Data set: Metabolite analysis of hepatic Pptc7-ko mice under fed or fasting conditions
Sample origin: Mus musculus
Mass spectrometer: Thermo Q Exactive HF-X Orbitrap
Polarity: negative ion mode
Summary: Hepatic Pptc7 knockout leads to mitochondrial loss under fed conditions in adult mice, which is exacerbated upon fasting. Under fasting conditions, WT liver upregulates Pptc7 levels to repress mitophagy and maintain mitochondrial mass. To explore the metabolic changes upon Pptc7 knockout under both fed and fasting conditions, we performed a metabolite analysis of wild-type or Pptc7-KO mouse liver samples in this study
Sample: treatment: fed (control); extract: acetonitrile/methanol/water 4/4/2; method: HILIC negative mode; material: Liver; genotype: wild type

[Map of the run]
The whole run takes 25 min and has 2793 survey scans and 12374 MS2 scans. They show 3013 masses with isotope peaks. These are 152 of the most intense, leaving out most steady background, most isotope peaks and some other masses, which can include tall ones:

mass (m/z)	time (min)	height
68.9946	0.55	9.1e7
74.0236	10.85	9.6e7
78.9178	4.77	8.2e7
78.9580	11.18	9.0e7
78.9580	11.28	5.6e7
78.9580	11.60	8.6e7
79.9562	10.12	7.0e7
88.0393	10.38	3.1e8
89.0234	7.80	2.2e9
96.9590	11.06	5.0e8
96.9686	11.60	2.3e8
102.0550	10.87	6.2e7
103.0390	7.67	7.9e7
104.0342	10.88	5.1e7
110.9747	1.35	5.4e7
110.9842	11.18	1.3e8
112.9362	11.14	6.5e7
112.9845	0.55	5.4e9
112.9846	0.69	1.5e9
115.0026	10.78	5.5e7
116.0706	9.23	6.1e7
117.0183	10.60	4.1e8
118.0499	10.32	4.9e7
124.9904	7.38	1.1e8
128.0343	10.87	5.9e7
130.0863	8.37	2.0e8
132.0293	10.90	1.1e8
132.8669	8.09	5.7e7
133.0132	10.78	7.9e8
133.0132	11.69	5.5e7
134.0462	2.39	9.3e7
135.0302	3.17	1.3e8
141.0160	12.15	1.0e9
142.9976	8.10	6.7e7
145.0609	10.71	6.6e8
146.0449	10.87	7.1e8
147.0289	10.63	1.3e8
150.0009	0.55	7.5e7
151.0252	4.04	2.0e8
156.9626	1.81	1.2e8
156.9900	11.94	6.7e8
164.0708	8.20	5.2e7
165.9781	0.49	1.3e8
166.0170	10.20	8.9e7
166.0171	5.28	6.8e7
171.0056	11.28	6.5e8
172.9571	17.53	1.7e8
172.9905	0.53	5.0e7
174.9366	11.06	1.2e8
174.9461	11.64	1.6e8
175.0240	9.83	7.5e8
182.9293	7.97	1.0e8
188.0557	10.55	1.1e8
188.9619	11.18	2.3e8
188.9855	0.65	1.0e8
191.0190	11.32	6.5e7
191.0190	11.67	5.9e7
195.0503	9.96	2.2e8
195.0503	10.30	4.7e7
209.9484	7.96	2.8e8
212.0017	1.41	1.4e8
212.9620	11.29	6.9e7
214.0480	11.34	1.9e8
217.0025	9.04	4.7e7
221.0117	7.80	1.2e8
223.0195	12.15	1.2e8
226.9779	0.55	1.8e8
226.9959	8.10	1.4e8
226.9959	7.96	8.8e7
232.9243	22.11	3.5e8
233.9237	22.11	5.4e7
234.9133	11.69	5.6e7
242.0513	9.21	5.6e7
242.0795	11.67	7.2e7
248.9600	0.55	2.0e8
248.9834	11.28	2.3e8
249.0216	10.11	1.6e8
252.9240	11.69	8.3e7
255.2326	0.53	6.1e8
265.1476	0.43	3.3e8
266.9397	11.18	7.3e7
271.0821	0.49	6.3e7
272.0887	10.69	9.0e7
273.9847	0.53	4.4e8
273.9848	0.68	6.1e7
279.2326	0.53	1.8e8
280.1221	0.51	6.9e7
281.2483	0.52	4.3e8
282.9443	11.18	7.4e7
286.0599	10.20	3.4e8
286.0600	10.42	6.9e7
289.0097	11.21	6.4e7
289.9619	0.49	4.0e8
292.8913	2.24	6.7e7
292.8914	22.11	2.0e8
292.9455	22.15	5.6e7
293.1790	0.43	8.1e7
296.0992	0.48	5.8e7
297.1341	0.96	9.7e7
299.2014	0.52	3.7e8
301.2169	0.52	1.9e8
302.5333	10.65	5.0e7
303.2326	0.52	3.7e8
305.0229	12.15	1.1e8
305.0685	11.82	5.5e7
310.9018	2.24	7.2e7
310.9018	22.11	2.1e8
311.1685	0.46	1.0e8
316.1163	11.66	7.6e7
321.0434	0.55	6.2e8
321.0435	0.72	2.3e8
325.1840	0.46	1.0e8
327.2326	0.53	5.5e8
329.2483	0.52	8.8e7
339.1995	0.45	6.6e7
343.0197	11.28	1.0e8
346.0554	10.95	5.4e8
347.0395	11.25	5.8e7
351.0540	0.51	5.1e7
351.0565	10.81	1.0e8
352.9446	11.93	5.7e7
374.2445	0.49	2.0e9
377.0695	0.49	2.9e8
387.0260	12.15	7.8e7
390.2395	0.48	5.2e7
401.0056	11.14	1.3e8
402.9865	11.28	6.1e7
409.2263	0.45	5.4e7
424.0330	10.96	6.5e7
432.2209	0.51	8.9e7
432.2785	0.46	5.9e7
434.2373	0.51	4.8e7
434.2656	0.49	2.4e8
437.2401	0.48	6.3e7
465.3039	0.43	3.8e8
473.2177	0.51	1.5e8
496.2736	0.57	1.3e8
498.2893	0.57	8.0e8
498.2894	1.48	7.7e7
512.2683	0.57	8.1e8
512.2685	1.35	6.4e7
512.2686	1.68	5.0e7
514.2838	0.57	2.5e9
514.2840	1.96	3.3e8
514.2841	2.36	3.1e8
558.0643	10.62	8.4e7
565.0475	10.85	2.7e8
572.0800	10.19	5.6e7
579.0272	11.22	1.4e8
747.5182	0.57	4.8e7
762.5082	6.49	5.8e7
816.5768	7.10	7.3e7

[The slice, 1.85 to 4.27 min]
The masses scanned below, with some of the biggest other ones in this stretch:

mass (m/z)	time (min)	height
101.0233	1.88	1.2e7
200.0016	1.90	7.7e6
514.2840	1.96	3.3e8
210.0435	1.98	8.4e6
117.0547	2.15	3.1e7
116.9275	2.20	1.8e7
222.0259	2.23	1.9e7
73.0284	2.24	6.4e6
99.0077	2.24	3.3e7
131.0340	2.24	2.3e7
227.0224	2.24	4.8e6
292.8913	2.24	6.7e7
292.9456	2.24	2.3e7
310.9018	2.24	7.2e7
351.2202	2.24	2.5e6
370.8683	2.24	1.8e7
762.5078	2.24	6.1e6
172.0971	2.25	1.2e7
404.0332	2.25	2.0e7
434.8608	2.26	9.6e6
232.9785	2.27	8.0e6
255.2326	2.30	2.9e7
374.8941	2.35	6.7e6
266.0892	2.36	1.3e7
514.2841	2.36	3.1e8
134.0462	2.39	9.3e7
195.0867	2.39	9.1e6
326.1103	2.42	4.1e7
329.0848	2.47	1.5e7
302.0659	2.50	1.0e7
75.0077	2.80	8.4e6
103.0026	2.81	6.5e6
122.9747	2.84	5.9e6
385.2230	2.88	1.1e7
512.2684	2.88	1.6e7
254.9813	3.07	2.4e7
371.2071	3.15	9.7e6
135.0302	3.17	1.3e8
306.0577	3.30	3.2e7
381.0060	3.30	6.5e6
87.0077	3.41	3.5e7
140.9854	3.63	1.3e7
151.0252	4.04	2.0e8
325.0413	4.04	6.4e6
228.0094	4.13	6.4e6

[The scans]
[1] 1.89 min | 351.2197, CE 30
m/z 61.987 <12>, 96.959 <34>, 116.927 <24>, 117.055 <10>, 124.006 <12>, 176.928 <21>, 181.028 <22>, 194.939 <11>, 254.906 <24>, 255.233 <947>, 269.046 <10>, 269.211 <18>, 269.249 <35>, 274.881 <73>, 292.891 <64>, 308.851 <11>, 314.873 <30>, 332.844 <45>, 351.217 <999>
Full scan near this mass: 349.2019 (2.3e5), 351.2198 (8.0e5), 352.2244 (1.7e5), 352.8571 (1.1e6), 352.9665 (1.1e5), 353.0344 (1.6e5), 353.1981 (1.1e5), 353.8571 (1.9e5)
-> Tentative composition C20H31O5-. A better scan would help confirm this.

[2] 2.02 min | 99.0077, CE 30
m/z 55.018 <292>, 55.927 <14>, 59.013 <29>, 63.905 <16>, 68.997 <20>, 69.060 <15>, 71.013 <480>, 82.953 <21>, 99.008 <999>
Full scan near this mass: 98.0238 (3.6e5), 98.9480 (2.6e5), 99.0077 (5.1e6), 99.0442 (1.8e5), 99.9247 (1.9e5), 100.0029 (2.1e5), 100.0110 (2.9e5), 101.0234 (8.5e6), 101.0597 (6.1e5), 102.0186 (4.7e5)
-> C4H3O3-; most likely C4H4O3 as [M-H]-. No structure assigned.
Peak formulas, by exact mass: m/z 55.018 C3H3O-; m/z 68.997 C3HO2-; m/z 71.013 C3H3O2-; m/z 99.008 C4H3O3- (precursor)
Possible structures for C4H4O3 [M-H]- (probability): Succinic anhydride, O=C1CCC(=O)O1, p=0.28; 3-acetyloxiran-2-one, CC(=O)C1OC1=O, p=0.03; not listed, p=0.69

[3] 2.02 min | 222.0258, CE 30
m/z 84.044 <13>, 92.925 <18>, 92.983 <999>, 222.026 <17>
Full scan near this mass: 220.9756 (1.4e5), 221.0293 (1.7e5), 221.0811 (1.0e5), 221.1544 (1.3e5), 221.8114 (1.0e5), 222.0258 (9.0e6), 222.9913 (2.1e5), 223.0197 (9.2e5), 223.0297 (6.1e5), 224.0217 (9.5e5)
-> [M-H]- of C7H13NO3S2; a weak lead is 2-acetamido-3-(methylsulfanylmethylsulfanyl)propanoic acid, CSCSCC(NC(C)=O)C(=O)O or something close to it.
Peak formulas, by exact mass: m/z 92.983 C2H5S2-; m/z 222.026 C7H12NO3S2- (precursor)
Possible structures for C7H13NO3S2 [M-H]- (probability): 2-acetamido-3-(methylsulfanylmethylsulfanyl)propanoic acid, CSCSCC(NC(C)=O)C(=O)O, p=0.36; not listed, p=0.64

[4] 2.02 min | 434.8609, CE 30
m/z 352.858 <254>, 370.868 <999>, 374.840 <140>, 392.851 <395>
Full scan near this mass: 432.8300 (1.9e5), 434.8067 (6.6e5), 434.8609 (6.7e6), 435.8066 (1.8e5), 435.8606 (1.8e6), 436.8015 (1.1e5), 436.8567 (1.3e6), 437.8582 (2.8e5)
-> Likely inorganic or metal-containing ion.

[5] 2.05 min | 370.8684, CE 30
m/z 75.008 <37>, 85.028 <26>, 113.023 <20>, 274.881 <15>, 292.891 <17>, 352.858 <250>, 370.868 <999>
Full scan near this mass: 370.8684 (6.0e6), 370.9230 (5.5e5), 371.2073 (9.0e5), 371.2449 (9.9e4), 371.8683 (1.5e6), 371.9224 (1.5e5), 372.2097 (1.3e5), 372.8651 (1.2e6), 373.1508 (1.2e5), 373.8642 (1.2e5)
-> Likely inorganic or metal-containing ion. A better scan would help confirm this.

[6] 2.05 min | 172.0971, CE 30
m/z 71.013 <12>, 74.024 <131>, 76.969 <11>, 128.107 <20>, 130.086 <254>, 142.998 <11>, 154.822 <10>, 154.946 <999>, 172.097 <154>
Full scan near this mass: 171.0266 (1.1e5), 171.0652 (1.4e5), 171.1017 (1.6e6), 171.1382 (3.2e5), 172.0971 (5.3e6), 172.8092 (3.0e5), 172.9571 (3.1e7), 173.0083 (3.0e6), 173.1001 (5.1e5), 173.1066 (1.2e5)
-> C8H14NO3-; most likely C8H15NO3 as [M-H]-. No structure assigned. Some main peaks are unassigned, so the spectrum may be mixed.

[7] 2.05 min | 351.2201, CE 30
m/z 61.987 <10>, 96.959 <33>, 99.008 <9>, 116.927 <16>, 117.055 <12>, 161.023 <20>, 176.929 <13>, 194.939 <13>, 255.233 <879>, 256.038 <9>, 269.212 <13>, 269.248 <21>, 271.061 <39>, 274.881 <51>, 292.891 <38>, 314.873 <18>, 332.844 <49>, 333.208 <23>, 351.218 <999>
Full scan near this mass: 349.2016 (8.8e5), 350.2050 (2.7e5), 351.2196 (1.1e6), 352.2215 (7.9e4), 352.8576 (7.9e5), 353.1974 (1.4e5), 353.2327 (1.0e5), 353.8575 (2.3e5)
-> Tentative composition C20H31O5-. A better scan would help confirm this.

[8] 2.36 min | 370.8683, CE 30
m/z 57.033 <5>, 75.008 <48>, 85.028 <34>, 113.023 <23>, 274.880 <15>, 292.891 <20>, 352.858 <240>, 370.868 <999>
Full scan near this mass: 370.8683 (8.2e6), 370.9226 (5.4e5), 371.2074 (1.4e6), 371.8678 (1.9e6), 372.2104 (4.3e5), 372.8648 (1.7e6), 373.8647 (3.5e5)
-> Likely inorganic or metal-containing ion. A better scan would help confirm this.

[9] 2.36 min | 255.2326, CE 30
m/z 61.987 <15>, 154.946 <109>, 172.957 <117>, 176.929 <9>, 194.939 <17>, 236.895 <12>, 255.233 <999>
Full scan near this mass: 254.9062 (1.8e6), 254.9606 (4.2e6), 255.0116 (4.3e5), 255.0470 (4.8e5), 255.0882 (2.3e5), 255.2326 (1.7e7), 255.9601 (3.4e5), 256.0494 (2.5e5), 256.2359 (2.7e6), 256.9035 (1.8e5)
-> Tentative composition C16H31O2-.

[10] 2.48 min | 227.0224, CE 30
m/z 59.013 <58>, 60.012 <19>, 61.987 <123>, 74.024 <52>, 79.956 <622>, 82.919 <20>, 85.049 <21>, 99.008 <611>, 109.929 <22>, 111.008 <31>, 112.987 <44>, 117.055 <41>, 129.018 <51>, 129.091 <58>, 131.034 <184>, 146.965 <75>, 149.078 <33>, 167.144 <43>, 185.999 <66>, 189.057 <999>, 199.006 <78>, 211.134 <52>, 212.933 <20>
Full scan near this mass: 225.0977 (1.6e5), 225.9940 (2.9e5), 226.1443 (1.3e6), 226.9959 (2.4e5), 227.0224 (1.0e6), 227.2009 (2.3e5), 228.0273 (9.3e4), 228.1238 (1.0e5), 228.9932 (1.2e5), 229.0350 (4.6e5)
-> Unknown.

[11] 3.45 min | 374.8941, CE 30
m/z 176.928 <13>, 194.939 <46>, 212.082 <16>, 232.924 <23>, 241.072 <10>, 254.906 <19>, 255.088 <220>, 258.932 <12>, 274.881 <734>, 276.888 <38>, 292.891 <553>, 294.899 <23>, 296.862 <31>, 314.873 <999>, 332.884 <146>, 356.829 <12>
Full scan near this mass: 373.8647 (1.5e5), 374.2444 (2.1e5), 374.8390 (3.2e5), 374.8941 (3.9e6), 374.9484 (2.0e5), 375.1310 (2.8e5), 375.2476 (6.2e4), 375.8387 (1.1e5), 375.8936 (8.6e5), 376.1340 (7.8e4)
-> Likely inorganic or metal-containing ion.

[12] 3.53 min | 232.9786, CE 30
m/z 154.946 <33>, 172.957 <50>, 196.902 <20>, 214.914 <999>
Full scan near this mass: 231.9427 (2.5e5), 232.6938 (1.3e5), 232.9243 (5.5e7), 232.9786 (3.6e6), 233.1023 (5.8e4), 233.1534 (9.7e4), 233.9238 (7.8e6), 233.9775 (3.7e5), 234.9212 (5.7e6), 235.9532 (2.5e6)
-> Likely inorganic or metal-containing ion. The spectrum may be mixed.

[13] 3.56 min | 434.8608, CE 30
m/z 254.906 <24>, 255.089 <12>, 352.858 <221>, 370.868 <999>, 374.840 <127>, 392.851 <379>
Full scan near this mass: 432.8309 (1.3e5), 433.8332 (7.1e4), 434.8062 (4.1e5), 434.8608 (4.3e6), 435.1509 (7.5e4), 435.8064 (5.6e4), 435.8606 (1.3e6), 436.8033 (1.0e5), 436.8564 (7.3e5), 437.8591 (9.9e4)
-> Likely inorganic or metal-containing ion.

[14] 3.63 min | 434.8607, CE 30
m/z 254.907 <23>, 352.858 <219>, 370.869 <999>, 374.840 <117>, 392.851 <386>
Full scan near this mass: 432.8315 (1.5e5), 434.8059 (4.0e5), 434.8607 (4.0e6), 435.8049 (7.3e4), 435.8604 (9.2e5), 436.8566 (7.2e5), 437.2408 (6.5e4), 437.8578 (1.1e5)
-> Likely inorganic or metal-containing ion.

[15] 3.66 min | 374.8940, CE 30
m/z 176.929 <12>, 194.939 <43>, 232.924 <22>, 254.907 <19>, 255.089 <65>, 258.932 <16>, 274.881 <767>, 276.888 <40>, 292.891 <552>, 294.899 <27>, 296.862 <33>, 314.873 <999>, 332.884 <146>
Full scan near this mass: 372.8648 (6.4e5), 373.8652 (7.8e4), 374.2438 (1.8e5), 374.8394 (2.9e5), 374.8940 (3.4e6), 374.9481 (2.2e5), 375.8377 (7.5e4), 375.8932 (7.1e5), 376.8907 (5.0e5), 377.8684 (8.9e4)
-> Likely inorganic or metal-containing ion.

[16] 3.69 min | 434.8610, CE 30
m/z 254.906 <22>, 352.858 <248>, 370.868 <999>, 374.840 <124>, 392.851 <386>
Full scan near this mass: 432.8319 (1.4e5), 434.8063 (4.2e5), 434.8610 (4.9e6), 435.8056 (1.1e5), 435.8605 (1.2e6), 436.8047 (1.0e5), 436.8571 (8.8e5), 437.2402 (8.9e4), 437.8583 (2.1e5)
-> Likely inorganic or metal-containing ion.

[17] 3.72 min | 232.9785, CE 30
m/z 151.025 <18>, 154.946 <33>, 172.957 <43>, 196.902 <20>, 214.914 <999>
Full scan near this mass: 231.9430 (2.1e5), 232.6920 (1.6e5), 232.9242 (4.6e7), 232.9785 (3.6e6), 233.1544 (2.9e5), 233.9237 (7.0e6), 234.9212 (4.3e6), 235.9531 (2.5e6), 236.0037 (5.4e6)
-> Likely inorganic or metal-containing ion. The spectrum may be mixed.

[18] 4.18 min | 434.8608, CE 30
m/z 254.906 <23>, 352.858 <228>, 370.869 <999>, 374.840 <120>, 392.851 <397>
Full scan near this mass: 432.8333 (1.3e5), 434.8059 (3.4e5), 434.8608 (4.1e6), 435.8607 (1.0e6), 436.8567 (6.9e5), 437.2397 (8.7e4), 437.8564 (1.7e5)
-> Likely inorganic or metal-containing ion.

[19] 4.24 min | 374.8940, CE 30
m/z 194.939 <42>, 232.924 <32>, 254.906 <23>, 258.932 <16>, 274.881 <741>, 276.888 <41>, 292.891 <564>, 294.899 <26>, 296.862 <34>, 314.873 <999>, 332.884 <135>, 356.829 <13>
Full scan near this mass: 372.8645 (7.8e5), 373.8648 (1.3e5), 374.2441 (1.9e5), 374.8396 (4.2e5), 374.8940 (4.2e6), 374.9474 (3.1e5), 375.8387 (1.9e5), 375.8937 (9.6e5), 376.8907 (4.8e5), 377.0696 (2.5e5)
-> Likely inorganic or metal-containing ion.

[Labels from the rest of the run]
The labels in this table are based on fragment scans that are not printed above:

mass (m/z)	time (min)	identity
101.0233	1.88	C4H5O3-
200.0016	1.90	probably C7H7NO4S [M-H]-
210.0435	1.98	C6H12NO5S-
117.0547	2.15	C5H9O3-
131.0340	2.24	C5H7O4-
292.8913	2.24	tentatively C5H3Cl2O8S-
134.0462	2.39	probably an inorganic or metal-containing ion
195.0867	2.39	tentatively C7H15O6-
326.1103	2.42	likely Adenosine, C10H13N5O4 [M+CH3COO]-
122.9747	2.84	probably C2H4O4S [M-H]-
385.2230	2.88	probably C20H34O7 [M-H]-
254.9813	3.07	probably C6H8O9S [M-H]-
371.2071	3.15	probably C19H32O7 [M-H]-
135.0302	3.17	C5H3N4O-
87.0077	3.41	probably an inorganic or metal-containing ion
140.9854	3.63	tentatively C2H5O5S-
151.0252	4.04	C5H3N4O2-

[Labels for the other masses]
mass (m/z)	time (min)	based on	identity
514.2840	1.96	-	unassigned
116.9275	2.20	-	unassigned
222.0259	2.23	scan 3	tentatively 2-acetamido-3-(methylsulfanylmethylsulfanyl)propanoic acid or an isomer, C7H13NO3S2 [M-H]-
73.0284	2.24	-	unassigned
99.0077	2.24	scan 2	probably C4H4O3 [M-H]-
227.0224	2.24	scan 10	unassigned
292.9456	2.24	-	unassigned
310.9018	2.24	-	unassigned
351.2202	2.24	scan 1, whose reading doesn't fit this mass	unassigned
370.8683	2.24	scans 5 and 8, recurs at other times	probably an inorganic or metal-containing ion (perhaps background, or a peak's tail)
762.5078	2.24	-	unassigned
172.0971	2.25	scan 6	probably C8H15NO3 [M-H]- (the spectrum may be mixed)
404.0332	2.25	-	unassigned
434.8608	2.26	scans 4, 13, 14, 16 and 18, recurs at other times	probably an inorganic or metal-containing ion (perhaps background, or a peak's tail)
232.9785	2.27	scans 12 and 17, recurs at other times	probably an inorganic or metal-containing ion (perhaps background, or a peak's tail)
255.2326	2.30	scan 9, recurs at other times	tentatively C16H31O2- (perhaps background, or a peak's tail)
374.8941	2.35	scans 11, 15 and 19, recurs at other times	probably an inorganic or metal-containing ion (perhaps background, or a peak's tail)
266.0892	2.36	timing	probably [M-H]- of the molecule that gives 326.1103 (likely Adenosine)
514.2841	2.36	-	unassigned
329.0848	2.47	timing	probably [M+NO3]- of the molecule that gives 326.1103 (likely Adenosine)
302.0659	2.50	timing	probably [M+Cl]- of the molecule that gives 326.1103 (likely Adenosine)
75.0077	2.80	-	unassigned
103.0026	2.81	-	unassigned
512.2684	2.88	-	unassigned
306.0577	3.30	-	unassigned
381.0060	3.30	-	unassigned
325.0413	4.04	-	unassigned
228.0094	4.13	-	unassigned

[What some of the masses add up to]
- At 2.42 min, 4 masses probably come from one molecule, likely Adenosine (C10H13N5O4): 326.1103 [M+CH3COO]-, 266.0892 [M-H]-, 302.0659 [M+Cl]- and 329.0848 [M+NO3]-.